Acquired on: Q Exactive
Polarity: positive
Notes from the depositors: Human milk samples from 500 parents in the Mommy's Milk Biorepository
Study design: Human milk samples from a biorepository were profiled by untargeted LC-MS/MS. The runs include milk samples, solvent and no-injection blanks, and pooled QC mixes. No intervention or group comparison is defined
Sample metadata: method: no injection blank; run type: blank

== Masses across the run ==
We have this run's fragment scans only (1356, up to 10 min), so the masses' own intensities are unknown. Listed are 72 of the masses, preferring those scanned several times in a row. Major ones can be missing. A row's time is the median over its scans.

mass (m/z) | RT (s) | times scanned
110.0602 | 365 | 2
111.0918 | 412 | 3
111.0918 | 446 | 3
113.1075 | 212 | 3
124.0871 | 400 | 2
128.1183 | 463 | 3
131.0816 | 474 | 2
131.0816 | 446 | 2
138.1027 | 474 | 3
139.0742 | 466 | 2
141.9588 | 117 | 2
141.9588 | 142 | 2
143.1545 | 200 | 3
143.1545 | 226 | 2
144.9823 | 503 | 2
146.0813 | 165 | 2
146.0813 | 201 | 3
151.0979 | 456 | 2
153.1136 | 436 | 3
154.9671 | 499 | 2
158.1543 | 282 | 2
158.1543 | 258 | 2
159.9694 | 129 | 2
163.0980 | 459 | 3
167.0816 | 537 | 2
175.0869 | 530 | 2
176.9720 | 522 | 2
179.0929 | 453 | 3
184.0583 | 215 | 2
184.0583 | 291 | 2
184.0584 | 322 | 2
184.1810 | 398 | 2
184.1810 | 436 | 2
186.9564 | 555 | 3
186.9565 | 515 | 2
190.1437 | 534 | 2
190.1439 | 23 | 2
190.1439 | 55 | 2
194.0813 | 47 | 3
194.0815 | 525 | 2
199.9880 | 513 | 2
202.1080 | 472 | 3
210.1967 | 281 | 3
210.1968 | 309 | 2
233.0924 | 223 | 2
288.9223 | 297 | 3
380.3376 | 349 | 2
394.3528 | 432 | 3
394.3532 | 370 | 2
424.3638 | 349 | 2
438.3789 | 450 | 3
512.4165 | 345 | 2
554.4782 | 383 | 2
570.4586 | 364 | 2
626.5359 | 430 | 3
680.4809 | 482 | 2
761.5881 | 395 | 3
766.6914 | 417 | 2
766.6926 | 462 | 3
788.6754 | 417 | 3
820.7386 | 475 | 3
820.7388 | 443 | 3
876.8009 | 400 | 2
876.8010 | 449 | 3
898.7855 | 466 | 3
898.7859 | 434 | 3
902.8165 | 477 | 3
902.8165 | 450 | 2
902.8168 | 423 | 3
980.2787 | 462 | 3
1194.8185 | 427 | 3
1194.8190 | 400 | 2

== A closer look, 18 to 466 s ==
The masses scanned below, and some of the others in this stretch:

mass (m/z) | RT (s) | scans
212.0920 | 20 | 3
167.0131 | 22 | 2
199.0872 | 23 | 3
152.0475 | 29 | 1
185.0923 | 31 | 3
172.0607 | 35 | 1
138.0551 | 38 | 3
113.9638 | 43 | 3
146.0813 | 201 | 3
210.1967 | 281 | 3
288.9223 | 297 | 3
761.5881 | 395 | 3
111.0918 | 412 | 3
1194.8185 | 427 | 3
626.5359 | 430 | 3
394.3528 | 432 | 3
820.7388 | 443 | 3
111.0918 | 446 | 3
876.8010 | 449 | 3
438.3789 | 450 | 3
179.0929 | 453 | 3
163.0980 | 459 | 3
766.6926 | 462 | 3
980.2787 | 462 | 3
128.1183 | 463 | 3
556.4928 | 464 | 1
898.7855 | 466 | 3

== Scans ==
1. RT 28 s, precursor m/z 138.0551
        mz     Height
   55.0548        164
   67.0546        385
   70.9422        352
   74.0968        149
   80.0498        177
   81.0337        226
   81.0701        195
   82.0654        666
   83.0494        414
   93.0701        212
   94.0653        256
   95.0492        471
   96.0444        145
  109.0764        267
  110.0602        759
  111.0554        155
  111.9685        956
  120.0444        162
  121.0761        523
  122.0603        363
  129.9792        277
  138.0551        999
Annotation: The ion is C7H8NO2+. Confidence 0.99.
Fragment ions:
- m/z 55.0548 C4H7+ (loss of C3HNO2)
- m/z 67.0546 C5H7+ (loss of C2HNO2)
- m/z 80.0498 C5H6N+ (loss of C2H2O2)
- m/z 81.0337 C5H5O+ (loss of C2H3NO)
- m/z 82.0654 C5H8N+ (loss of C2O2)
- m/z 83.0494 C5H7O+ (loss of C2HNO)
- m/z 94.0653 C6H8N+ (loss of CO2)
- m/z 95.0492 C6H7O+ (loss of HNCO)
- m/z 96.0444 C5H6NO+ (loss of C2H2O)
- m/z 110.0602 C6H8NO+ (loss of CO)
- m/z 120.0444 C7H6NO+ (loss of H2O)
- m/z 138.0551 C7H8NO2+ precursor

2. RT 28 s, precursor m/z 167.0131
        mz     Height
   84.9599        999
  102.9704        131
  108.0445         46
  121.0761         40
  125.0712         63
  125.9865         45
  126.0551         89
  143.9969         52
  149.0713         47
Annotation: Reads as calcium adduct ion (CaC5H7N2O2+). Confidence 0.65.

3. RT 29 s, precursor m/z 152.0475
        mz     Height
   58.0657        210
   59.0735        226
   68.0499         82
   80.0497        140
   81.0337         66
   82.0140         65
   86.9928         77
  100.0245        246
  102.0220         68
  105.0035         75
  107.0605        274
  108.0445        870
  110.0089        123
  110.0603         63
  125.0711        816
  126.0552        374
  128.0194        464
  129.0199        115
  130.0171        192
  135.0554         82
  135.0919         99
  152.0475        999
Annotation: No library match. No confident formula. Low-mass fragments fit 108.0445 C6H6NO+, 81.0337 C5H5O+, 80.0497 C5H6N+, 68.0499 C4H6N+, 58.0657 C3H8N+.

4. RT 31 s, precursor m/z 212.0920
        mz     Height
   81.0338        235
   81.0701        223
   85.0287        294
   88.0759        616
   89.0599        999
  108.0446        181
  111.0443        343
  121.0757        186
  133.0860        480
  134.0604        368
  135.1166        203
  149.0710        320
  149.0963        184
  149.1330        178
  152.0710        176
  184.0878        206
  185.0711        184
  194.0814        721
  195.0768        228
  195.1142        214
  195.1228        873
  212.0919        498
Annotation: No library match. No confident formula. Losses from the precursor: H2O to 194.0814, C2H4O2 to 152.0710. Low-mass fragments fit 152.0710 C8H10NO2+, 149.0963 C10H13O+, 133.0860 C6H13O3+, 111.0443 C6H7O2+, 108.0446 C6H6NO+, 89.0599 C4H9O2+, 88.0759 C4H10NO+, 85.0287 C4H5O2+, 81.0701 C6H9+, 81.0338 C5H5O+.

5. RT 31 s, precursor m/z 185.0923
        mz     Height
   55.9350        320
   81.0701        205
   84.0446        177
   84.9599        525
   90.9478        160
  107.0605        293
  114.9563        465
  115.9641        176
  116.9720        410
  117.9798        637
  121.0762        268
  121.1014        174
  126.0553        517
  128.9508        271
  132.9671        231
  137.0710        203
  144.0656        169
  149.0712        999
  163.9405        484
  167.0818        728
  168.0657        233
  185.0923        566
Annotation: The ion is C8H13N2O3+.

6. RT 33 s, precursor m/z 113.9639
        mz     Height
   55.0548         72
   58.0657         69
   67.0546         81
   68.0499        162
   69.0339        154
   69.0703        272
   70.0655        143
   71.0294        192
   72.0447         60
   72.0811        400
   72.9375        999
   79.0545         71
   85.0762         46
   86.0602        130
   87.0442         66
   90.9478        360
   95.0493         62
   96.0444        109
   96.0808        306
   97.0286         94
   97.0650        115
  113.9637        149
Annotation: Reads as iron adduct ion (FeC2H4NO+). A better scan would help confirm this. Confidence 0.95.

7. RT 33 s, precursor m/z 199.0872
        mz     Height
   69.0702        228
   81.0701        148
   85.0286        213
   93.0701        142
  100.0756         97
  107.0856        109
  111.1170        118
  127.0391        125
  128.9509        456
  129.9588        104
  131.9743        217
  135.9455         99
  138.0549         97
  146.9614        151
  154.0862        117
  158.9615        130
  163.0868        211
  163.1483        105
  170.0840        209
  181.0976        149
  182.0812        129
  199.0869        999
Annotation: Best ion formula, uncertain: C12H11N2O+. A better scan would help confirm this.

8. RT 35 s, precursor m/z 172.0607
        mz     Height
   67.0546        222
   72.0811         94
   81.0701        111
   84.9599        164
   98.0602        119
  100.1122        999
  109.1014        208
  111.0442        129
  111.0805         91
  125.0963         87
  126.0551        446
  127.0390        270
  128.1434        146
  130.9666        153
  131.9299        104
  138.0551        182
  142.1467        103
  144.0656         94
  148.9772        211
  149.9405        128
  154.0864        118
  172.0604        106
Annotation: The ion is C7H10NO4+. A better scan would help confirm this. Some main peaks are unassigned, so the spectrum may be mixed.

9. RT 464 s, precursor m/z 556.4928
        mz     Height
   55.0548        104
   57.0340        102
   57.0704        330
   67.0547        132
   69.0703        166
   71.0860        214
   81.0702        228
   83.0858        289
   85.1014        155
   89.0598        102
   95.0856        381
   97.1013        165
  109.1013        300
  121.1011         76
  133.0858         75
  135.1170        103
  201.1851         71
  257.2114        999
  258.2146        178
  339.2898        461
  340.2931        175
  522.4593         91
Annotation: [M+NH4]+ of DG 12:0_18:1, C33H62O5 (rule-based lipid annotation).
Fragment ions:
- m/z 55.0548 C4H7+
- m/z 57.0340 C3H5O+
- m/z 57.0704 C4H9+
- m/z 67.0547 C5H7+
- m/z 69.0703 C5H9+
- m/z 71.0860 C5H11+
- m/z 81.0702 C6H9+
- m/z 83.0858 C6H11+
- m/z 85.1014 C6H13+
- m/z 95.0856 C7H11+
- m/z 97.1013 C7H13+
- m/z 109.1013 C8H13+
- m/z 121.1011 C9H13+
- m/z 135.1170 C10H15+
- m/z 201.1851 C12H25O2+
- m/z 257.2114 C15H29O3+
- m/z 339.2898 C21H39O3+

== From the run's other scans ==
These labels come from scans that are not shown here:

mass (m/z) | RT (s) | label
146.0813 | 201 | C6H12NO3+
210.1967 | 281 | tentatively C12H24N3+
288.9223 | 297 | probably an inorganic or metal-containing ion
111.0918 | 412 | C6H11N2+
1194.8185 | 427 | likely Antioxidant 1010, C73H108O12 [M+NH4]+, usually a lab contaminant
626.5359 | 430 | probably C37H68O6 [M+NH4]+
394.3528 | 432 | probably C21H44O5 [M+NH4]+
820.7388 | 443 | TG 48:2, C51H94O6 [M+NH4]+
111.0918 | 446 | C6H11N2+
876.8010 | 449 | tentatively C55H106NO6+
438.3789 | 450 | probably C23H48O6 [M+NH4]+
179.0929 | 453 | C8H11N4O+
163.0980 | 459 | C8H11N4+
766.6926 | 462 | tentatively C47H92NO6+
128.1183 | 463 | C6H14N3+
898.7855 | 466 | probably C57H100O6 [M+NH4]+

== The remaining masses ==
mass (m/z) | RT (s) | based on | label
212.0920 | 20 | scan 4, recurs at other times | no label (perhaps background, or a peak's tail)
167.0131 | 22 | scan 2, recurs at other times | probably a calcium adduct ion (perhaps background, or a peak's tail)
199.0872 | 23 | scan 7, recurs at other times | tentatively C12H11N2O+ (perhaps background, or a peak's tail)
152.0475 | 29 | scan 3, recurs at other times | no label (perhaps background, or a peak's tail)
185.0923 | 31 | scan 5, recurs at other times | probably C8H13N2O3+ (perhaps background, or a peak's tail)
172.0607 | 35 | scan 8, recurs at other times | probably C7H10NO4+ (the spectrum may be mixed) (perhaps background, or a peak's tail)
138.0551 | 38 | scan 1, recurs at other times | C7H8NO2+ (perhaps background, or a peak's tail)
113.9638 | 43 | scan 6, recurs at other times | probably an iron adduct ion (perhaps background, or a peak's tail)
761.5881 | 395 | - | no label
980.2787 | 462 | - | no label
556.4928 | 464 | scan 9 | DG 12:0_18:1, C33H62O5 [M+NH4]+